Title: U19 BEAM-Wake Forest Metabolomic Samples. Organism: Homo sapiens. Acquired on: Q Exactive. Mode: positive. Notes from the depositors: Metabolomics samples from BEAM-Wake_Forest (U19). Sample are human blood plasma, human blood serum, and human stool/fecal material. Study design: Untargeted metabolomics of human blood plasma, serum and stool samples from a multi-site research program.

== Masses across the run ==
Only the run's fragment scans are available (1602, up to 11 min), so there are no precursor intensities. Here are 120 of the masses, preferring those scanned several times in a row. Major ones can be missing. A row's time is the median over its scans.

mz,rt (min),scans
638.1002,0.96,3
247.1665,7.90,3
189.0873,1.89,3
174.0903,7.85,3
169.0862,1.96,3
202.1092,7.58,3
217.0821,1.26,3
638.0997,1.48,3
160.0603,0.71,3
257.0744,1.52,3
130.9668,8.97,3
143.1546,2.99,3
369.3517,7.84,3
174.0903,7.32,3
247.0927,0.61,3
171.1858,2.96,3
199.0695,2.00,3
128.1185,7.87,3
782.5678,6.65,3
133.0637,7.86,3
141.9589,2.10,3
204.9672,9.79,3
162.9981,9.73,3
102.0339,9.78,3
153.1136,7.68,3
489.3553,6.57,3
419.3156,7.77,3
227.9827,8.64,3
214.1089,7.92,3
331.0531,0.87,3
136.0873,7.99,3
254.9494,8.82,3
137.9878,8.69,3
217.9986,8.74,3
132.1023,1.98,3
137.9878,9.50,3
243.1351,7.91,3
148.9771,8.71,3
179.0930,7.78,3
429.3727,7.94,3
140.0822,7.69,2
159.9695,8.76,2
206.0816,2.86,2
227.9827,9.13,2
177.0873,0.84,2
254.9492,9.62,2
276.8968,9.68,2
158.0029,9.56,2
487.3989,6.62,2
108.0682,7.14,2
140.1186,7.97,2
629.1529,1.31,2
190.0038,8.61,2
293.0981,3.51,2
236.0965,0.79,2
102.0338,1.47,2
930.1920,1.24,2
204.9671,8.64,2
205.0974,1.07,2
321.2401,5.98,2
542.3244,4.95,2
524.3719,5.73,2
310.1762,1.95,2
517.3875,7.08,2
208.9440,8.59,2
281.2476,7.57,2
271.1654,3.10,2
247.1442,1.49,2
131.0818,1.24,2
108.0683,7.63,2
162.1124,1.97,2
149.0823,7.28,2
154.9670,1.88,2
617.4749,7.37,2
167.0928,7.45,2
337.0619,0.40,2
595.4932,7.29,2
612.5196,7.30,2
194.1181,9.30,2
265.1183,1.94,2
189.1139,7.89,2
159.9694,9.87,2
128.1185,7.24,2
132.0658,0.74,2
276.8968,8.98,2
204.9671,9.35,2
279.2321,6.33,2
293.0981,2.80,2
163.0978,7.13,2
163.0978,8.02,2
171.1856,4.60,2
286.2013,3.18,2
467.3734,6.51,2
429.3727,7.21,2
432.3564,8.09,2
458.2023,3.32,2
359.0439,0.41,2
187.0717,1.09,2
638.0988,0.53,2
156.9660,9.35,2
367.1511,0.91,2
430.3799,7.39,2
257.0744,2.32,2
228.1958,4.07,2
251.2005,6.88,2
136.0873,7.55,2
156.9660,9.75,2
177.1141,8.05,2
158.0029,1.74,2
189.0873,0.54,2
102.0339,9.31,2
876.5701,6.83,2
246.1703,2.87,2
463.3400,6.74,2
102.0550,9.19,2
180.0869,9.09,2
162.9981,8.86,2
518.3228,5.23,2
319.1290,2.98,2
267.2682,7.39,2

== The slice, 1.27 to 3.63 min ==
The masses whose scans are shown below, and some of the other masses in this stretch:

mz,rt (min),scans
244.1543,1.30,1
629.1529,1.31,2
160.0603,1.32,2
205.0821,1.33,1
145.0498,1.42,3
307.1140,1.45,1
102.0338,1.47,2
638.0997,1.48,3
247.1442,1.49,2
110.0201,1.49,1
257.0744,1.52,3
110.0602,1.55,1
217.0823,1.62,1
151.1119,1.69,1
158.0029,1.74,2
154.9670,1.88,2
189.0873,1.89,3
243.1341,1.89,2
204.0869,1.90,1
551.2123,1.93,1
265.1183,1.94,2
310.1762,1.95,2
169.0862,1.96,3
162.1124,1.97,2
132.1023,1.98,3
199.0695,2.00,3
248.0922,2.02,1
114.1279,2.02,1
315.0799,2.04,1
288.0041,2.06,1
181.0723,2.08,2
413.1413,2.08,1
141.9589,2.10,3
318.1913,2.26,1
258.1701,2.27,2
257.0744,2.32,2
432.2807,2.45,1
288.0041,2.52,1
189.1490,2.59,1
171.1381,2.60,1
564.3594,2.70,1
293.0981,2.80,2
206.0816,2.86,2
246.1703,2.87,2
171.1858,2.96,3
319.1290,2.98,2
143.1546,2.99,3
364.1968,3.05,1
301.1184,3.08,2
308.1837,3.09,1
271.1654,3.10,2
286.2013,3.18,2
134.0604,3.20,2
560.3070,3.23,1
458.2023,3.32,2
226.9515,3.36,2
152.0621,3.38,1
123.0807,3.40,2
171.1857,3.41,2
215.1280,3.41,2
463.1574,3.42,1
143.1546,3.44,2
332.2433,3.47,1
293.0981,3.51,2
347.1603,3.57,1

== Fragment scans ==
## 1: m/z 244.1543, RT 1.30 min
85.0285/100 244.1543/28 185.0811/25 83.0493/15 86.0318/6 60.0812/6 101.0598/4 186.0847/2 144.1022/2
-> [M]+ of CAR 5:1, C12H22NO4; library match, given at the level the spectrum supports. Compound class: acylcarnitine.
Peak assignments:
244.1543 C12H22NO4+ precursor
185.0811 C9H13O4+ loss of C3H9N
144.1022 C7H14NO2+
101.0598 C5H9O2+
85.0285 C4H5O2+
83.0493 C5H7O+
60.0812 C3H10N+

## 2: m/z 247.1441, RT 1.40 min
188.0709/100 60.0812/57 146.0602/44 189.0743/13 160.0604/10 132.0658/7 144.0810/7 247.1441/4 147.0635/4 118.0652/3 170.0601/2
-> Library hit: Hypaphorine; C14H18N2O2; [M+H]+; C[N+](C)(C)C(Cc1c[nH]c2ccccc12)C(=O)[O-]. Compound class: Organic acids and derivatives / Carboxylic acids and derivatives.
Peak assignments:
247.1441 C14H19N2O2+ precursor
188.0709 C11H10NO2+ loss of C3H9N
170.0601 C11H8NO+
146.0602 C9H8NO+
144.0810 C10H10N+
118.0652 C8H8N+ (piece *c1c[nH]c2ccccc12)
60.0812 C3H10N+ protonated trimethylamine

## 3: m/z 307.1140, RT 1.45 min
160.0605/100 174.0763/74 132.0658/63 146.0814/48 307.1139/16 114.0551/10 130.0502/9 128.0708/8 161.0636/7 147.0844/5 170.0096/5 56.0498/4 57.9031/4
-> Likely formula C11H18N2O8 ([M+H]+, ion C11H19N2O8+). Estimated probability 0.98. Likely class: Carboxylic acids and derivatives.
Possible structures for C11H18N2O8 [M+H]+ (probability):
CC(C(=O)O)N(CCN(CC(=O)O)CC(=O)O)CC(=O)O (0.14)
COC(=O)CN(CCN(CC(=O)O)CC(=O)O)CC(=O)O (in silico) (0.04)
CC(CN(CC(=O)O)CC(=O)O)N(CC(=O)O)CC(=O)O (0.03)
other (0.79)
Peak assignments:
307.1139 C11H19N2O8+ precursor
174.0763 C7H12NO4+
160.0605 C6H10NO4+
146.0814 C6H12NO3+
132.0658 C5H10NO3+
130.0502 C5H8NO3+
128.0708 C6H10NO2+
114.0551 C5H8NO2+
56.0498 C3H6N+

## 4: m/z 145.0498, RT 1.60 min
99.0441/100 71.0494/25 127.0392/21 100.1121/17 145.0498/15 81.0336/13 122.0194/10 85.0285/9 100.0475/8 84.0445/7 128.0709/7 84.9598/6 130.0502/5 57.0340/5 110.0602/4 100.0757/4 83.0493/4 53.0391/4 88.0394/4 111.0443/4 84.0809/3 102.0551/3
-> The ion is C6H9O4+. Estimated probability 1.00.
Peak assignments:
145.0498 C6H9O4+ precursor
127.0392 C6H7O3+ loss of H2O
99.0441 C5H7O2+ loss of CH2O2
85.0285 C4H5O2+ loss of C2H4O2
83.0493 C5H7O+ loss of CH2O3
81.0336 C5H5O+ loss of CH2O2 + H2O
71.0494 C4H7O+ loss of C2H2O3
57.0340 C3H5O+ loss of C3H4O3
53.0391 C4H5+ loss of C2H4O4

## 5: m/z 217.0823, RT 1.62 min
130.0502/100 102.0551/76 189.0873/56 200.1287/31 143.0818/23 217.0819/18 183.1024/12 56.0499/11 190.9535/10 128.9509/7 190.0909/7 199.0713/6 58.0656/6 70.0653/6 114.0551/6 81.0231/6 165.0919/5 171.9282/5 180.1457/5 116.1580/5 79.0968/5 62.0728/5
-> The ion is C8H13N2O5+. Estimated probability 0.98. Likely class: Carboxylic acids and derivatives.
Possible structures (probability):
Ethylenediaminetriacetic acid, O=C(O)CNCCN(CC(=O)O)CC(=O)O as [M+H-H2O]+ (0.28)
2-[4-(carboxymethyl)-3-oxopiperazin-1-yl]acetic acid, O=C(O)CN1CCN(CC(=O)O)C(=O)C1 as [M+H]+ (0.05)
other (0.67)
Peak assignments:
217.0819 C8H13N2O5+ precursor
199.0713 C8H11N2O4+ loss of H2O
189.0873 C7H13N2O4+ loss of CO
143.0818 C6H11N2O2+ loss of C2H2O3
130.0502 C5H8NO3+ loss of C3H5NO2
114.0551 C5H8NO2+
102.0551 C4H8NO2+
70.0653 C4H8N+
58.0656 C3H8N+
56.0499 C3H6N+

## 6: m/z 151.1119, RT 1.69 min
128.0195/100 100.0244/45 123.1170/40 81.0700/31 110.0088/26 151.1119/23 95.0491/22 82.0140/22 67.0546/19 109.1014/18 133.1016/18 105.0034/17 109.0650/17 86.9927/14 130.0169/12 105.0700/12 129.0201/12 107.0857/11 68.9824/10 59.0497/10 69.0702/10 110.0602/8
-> The ion is C10H15O+. Some main peaks are unassigned, so the spectrum may be mixed.

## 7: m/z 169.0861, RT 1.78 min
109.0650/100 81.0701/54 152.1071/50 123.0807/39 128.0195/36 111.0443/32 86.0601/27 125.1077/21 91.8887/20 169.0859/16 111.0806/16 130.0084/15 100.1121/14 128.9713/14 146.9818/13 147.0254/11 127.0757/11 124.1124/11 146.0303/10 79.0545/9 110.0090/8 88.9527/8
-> The ion is C9H13O3+. Estimated probability 0.98.
Peak assignments:
169.0859 C9H13O3+ precursor
127.0757 C7H11O2+ loss of C2H2O
123.0807 C8H11O+ loss of CH2O2
111.0806 C7H11O+ loss of C2H2O2
111.0443 C6H7O2+ loss of C3H6O
109.0650 C7H9O+ loss of C2H4O2
81.0701 C6H9+ loss of C3H4O3
79.0545 C6H7+ loss of C3H6O3

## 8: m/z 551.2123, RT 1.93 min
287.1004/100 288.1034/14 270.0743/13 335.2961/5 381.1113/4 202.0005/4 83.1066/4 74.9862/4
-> The ion is C26H32N4NaO8+. Estimated probability 0.99. Likely class: Carboxylic acids and derivatives.
Peak assignments:
287.1004 C13H16N2NaO4+
270.0743 C13H13NNaO4+

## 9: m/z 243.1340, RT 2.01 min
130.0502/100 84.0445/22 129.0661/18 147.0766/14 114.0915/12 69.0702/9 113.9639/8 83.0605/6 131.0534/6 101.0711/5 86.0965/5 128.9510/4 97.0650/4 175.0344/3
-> The ion is C11H19N2O4+. Estimated probability 1.00. Likely class: Carboxylic acids and derivatives.
Peak assignments:
147.0766 C5H11N2O3+ loss of C6H8O
130.0502 C5H8NO3+
129.0661 C5H9N2O2+
114.0915 C6H12NO+
101.0711 C4H9N2O+
86.0965 C5H12N+
84.0445 C4H6NO+
83.0605 C4H7N2+
69.0702 C5H9+

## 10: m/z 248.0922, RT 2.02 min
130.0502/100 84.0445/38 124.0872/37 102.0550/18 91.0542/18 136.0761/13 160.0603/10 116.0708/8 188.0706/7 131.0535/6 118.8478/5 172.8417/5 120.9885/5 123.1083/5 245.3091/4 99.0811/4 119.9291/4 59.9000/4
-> The ion is C13H14NO4+. Estimated probability 0.97. Likely class: Carboxylic acids and derivatives.
Peak assignments:
188.0706 C11H10NO2+ loss of C2H4O2
160.0603 C6H10NO4+ loss of C7H4
136.0761 C8H10NO+
130.0502 C5H8NO3+
116.0708 C5H10NO2+
102.0550 C4H8NO2+
91.0542 C7H7+
84.0445 C4H6NO+

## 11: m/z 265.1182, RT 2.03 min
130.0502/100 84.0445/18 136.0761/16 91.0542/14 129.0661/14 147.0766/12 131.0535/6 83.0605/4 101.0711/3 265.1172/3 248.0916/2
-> Level 2: Phenylacetylglutamine | C13H16N2O4 | [M+H]+ | NC(=O)CCC(NC(=O)Cc1ccccc1)C(=O)O. (Carboxylic acids and derivatives).
Peak assignments:
265.1172 C13H17N2O4+ precursor
248.0916 C13H14NO4+ loss of NH3
147.0766 C5H11N2O3+ (piece *NC(CCC(N)=O)C(=O)O)
136.0761 C8H10NO+ (piece *NC(=O)Cc1ccccc1)
130.0502 C5H8NO3+ (piece *C(CCC(N)=O)C(=O)O)
129.0661 C5H9N2O2+
101.0711 C4H9N2O+
91.0542 C7H7+ benzyl/tropylium
84.0445 C4H6NO+
83.0605 C4H7N2+

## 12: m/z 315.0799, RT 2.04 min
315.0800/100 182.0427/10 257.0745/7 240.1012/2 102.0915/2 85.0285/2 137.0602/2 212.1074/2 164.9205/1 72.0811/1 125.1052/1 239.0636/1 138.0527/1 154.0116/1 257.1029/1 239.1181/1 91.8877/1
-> Tentative: EDTA (C10H16N2O8, [M+Na]+), O=C(O)CN(CCN(CC(=O)O)CC(=O)O)CC(=O)O, or a close isomer. Belongs to Carboxylic acids and derivatives.
Peak assignments:
315.0800 C10H16N2NaO8+ precursor
257.0745 C8H14N2NaO6+ loss of C2H2O2
239.0636 C8H12N2NaO5+ loss of C2H4O3
182.0427 C6H9NNaO4+
154.0116 C4H5NNaO4+
138.0527 C5H9NNaO2+
72.0811 C4H10N+

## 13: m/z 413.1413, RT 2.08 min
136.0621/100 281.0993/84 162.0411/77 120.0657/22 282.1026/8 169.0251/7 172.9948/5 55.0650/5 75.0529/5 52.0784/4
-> Tentative: N6-Threonylcarbamoyladenosine (C15H20N6O8, [M+H]+), CC(O)C(NC(=O)Nc1ncnc2c1ncn2C1OC(CO)C(O)C1O)C(=O)O, or a close isomer. Class: Nucleosides, nucleotides, and analogues / Purine nucleosides.
Peak assignments:
281.0993 C10H13N6O4+
162.0411 C6H4N5O+
136.0621 C5H6N5+
120.0657 C4H10NO3+

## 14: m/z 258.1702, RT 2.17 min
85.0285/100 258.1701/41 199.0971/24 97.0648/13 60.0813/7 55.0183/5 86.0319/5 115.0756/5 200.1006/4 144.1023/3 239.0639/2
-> CAR 6:1, C13H23NO4, [M+H]+; acylcarnitine by its class-specific fragments.
Peak assignments:
258.1701 C13H24NO4+ precursor
199.0971 C10H15O4+ loss of C3H9N
115.0756 C6H11O2+
97.0648 C6H9O+
85.0285 C4H5O2+
60.0813 C3H10N+
55.0183 C3H3O+

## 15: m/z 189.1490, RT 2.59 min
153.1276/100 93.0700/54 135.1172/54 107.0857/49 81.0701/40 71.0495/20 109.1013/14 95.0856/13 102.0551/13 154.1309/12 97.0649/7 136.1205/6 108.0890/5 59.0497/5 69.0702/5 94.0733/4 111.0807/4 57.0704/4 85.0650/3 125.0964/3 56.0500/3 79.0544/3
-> Likely formula C10H20O3 ([M+H]+, ion C10H21O3+). Estimated probability 0.98.
Possible structures for C10H20O3 [M+H]+ (probability):
p-Menthane-1,2,8-triol, CC(C)(O)C1CCC(C)(O)C(O)C1 (0.04)
2,6-Dimethyl-7-octene-2,3,6-triol, C=CC(C)(O)CCC(O)C(C)(C)O (0.04)
p-menthane-2,8,9-triol, CC1CCC(C(C)(O)CO)CC1O (0.03)
other (0.89)
Peak assignments:
153.1276 C10H17O+ loss of 2 H2O
135.1172 C10H15+ loss of 3 H2O
111.0807 C7H11O+
109.1013 C8H13+
107.0857 C8H11+
97.0649 C6H9O+
95.0856 C7H11+
93.0700 C7H9+
81.0701 C6H9+
71.0495 C4H7O+
69.0702 C5H9+
59.0497 C3H7O+
57.0704 C4H9+

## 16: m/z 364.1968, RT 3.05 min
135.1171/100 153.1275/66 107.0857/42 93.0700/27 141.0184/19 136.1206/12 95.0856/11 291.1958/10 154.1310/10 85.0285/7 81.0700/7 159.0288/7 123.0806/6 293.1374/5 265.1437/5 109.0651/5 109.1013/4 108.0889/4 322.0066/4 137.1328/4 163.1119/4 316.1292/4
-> Likely formula C16H26O8 ([M+NH4]+, ion C16H30NO8+). Estimated probability 0.98. Likely class: Organooxygen compounds.
Peak assignments:
265.1437 C15H21O4+
159.0288 C6H7O5+
153.1275 C10H17O+
141.0184 C6H5O4+
135.1171 C10H15+
123.0806 C8H11O+
109.1013 C8H13+
109.0651 C7H9O+
107.0857 C8H11+
95.0856 C7H11+
93.0700 C7H9+
85.0285 C4H5O2+
81.0700 C6H9+

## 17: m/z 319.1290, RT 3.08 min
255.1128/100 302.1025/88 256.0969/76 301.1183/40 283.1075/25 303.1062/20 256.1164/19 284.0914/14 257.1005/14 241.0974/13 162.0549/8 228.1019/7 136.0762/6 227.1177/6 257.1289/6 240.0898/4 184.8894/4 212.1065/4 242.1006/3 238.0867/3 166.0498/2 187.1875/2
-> Likely formula C16H18N2O5 ([M+H]+, ion C16H19N2O5+). Estimated probability 0.90.
Possible structures for C16H18N2O5 [M+H]+ (probability):
C=CC1=C(C)C(=O)NC1=CC1(O)NC(=O)C(CCC(=O)O)=C1C (0.16)
C=CC1=C(C)C(=O)NC1(O)C=C1NC(=O)C(CCC(=O)O)=C1C (0.15)
C=CC1=C(C)C(O)(C=C2NC(=O)C(CCC(=O)O)=C2C)NC1=O (0.12)
C=CC1=C(C)C(=CC2(O)NC(=O)C(CCC(=O)O)=C2C)NC1=O (0.12)
other (0.45)
Peak assignments:
302.1025 C16H16NO5+ loss of NH3
301.1183 C16H17N2O4+ loss of H2O
284.0914 C16H14NO4+ loss of H2O + NH3
283.1075 C16H15N2O3+ loss of 2 H2O
257.1289 C15H17N2O2+ loss of CH2O3
256.0969 C15H14NO3+ loss of CH5NO2
255.1128 C15H15N2O2+ loss of CH2O2 + H2O
241.0974 C14H13N2O2+ loss of C2H6O3
228.1019 C14H14NO2+ loss of C2H5NO3
227.1177 C14H15N2O+ loss of C2H4O4
162.0549 C9H8NO2+
136.0762 C8H10NO+

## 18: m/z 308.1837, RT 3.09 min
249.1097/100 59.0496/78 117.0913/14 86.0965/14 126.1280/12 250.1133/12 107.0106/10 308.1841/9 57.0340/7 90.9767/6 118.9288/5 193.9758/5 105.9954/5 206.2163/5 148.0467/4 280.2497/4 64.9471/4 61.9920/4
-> Likely formula C15H27NO4 ([M+Na]+, ion C15H27NNaO4+). This ion alone may not settle the call. Estimated probability 0.73.
Peak assignments:
308.1841 C15H27NNaO4+ precursor
249.1097 C12H18NaO4+ loss of C3H9N
126.1280 C8H16N+
117.0913 C6H13O2+
107.0106 C4H4NaO2+
86.0965 C5H12N+
59.0496 C3H7O+
57.0340 C3H5O+

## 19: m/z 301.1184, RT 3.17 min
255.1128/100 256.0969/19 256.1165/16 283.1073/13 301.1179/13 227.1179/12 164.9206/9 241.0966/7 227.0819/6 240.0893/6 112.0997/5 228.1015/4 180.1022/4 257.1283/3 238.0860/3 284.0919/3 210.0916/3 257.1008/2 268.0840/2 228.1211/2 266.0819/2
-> The ion is C16H17N2O4+. Estimated probability 1.00.
Peak assignments:
301.1179 C16H17N2O4+ precursor
283.1073 C16H15N2O3+ loss of H2O
256.0969 C15H14NO3+ loss of CH3NO
255.1128 C15H15N2O2+ loss of CH2O2
241.0966 C14H13N2O2+ loss of C2H4O2
228.1015 C14H14NO2+ loss of C2H3NO2
227.1179 C14H15N2O+ loss of C2H2O3
227.0819 C13H11N2O2+ loss of C3H6O2
180.1022 C10H14NO2+

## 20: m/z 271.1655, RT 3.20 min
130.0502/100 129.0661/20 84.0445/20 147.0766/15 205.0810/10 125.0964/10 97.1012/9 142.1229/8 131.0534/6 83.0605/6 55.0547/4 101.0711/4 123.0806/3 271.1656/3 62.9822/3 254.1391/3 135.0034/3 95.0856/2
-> Likely formula C13H22N2O4 ([M+H]+, ion C13H23N2O4+). Estimated probability 0.91. Likely class: Carboxylic acids and derivatives.
Peak assignments:
271.1656 C13H23N2O4+ precursor
147.0766 C5H11N2O3+
142.1229 C8H16NO+
130.0502 C5H8NO3+
129.0661 C5H9N2O2+
125.0964 C8H13O+
97.1012 C7H13+
84.0445 C4H6NO+
83.0605 C4H7N2+

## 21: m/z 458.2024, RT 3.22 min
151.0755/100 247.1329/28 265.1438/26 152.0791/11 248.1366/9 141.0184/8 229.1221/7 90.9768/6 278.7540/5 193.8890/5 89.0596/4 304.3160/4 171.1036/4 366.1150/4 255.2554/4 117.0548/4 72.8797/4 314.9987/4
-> Likely formula C21H28O10 ([M+NH4]+, ion C21H32NO10+). Estimated probability 0.96. Likely class: Organooxygen compounds.
Possible structures for C21H28O10 [M+NH4]+ (probability):
gamma-CEHC glucuronide, Cc1c(OC2OC(C(=O)O)C(O)C(O)C2O)cc2c(c1C)OC(C)(CCC(=O)O)CC2 (0.45)
other (0.55)
Peak assignments:
265.1438 C15H21O4+
247.1329 C15H19O3+
229.1221 C15H17O2+
151.0755 C9H11O2+
141.0184 C6H5O4+
89.0596 C4H9O2+

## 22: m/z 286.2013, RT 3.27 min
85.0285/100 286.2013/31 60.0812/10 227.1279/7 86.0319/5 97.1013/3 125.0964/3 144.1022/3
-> The ion is C15H28NO4+. Estimated probability 1.00. Likely class: Fatty Acyls.
Peak assignments:
286.2013 C15H28NO4+ precursor
227.1279 C12H19O4+ loss of C3H9N
85.0285 C4H5O2+
60.0812 C3H10N+

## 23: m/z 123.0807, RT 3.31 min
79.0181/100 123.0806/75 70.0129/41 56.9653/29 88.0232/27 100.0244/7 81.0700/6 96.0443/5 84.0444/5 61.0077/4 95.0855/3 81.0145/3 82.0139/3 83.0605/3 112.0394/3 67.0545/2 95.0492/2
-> Likely formula C8H10O ([M+H]+, ion C8H11O+). Estimated probability 0.98.
Peak assignments:
123.0806 C8H11O+ precursor
81.0700 C6H9+ loss of C2H2O
79.0181 C5H3O+ loss of C3H8

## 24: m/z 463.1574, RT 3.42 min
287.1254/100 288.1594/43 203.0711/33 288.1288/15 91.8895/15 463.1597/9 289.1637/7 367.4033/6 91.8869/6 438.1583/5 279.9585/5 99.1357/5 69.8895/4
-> Tentative composition C21H28NaO10+. Estimated probability 0.77.
Peak assignments:
463.1597 C21H28NaO10+ precursor
287.1254 C15H20NaO4+
203.0711 C12H11O3+

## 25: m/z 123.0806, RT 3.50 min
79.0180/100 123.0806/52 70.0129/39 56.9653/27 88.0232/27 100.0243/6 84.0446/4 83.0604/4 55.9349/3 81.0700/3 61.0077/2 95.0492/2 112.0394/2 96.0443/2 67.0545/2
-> Likely formula C8H10O ([M+H]+, ion C8H11O+). Estimated probability 0.99.
Peak assignments:
123.0806 C8H11O+ precursor
79.0180 C5H3O+ loss of C3H8

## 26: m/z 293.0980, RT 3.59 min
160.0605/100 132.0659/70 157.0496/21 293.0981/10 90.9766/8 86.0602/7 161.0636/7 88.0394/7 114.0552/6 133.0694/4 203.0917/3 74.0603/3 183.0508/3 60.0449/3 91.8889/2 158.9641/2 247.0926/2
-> C10H16N2O8, seen as [M+H]+. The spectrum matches EDTA, O=C(O)CN(CCN(CC(=O)O)CC(=O)O)CC(=O)O (MSI level 2). (Organic acids and derivatives > Carboxylic acids and derivatives).
Peak assignments:
293.0981 C10H17N2O8+ precursor
247.0926 C9H15N2O6+ loss of CH2O2
160.0605 C6H10NO4+ (piece *CCN(CC(=O)O)CC(=O)O)
132.0659 C5H10NO3+
114.0552 C5H8NO2+
88.0394 C3H6NO2+
86.0602 C4H8NO+
74.0603 C3H8NO+
60.0449 C2H6NO+

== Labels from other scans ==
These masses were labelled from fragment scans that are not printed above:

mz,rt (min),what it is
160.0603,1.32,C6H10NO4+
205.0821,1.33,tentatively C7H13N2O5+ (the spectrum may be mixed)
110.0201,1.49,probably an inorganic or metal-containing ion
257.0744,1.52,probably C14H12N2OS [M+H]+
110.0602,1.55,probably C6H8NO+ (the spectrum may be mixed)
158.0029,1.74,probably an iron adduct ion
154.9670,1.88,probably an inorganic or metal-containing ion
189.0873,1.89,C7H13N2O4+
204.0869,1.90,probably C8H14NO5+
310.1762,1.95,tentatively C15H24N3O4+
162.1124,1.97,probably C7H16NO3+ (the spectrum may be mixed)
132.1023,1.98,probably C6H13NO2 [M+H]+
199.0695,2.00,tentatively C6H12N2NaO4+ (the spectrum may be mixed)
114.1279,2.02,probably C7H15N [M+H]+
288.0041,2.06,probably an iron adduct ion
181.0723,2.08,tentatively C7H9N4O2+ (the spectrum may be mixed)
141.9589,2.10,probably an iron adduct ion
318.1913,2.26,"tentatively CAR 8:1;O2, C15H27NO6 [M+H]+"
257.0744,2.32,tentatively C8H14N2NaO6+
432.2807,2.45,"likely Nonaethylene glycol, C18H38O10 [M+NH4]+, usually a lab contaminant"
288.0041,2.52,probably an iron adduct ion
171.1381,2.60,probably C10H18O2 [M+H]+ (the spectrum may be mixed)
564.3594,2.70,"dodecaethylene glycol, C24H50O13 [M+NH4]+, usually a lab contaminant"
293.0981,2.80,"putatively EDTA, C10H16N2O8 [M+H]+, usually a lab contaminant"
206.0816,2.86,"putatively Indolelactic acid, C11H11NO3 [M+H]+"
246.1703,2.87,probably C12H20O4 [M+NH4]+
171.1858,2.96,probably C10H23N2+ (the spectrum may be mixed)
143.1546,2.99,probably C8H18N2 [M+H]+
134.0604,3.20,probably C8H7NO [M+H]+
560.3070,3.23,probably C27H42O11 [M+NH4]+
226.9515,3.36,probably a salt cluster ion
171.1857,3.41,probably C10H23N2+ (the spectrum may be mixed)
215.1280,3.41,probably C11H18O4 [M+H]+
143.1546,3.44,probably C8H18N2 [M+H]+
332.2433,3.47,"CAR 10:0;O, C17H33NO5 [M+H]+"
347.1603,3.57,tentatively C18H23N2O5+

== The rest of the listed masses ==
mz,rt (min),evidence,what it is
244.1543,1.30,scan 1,"putatively CAR 5:1, C12H22NO4 [M]+"
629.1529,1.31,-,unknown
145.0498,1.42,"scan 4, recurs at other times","C6H9O4+ (perhaps background, or a peak's tail)"
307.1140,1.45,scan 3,probably C11H18N2O8 [M+H]+
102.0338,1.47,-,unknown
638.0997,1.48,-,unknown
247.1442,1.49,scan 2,"putatively Hypaphorine, C14H18N2O2 [M+H]+"
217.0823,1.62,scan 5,C8H13N2O5+
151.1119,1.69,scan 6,probably C10H15O+ (the spectrum may be mixed)
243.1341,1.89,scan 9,C11H19N2O4+
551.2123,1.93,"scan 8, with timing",probably [2M+Na]+ of the molecule that gives 265.1183 (putatively Phenylacetylglutamine)
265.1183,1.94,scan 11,"putatively Phenylacetylglutamine, C13H16N2O4 [M+H]+"
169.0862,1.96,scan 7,C9H13O3+
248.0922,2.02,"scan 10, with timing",probably [M+H-NH3]+ of the molecule that gives 265.1183 (putatively Phenylacetylglutamine)
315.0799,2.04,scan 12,"tentatively EDTA or an isomer, C10H16N2O8 [M+Na]+, usually a lab contaminant"
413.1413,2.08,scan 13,"tentatively N6-Threonylcarbamoyladenosine or an isomer, C15H20N6O8 [M+H]+"
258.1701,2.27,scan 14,"CAR 6:1, C13H23NO4 [M+H]+"
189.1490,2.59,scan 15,probably C10H20O3 [M+H]+
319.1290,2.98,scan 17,probably C16H18N2O5 [M+H]+
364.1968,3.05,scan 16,probably C16H26O8 [M+NH4]+
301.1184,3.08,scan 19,C16H17N2O4+
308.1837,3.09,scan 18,probably C15H27NO4 [M+Na]+
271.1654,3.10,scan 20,probably C13H22N2O4 [M+H]+
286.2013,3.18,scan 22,C15H28NO4+
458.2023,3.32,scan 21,probably C21H28O10 [M+NH4]+
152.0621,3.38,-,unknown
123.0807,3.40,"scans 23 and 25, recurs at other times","probably C8H10O [M+H]+ (perhaps background, or a peak's tail)"
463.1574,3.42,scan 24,tentatively C21H28NaO10+
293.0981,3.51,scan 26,"putatively EDTA, C10H16N2O8 [M+H]+, usually a lab contaminant"

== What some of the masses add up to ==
- At 1.94 min, 3 masses probably come from one molecule, putatively Phenylacetylglutamine (C13H16N2O4): 265.1183 [M+H]+, 551.2123 [2M+Na]+ and 248.0922 [M+H-NH3]+.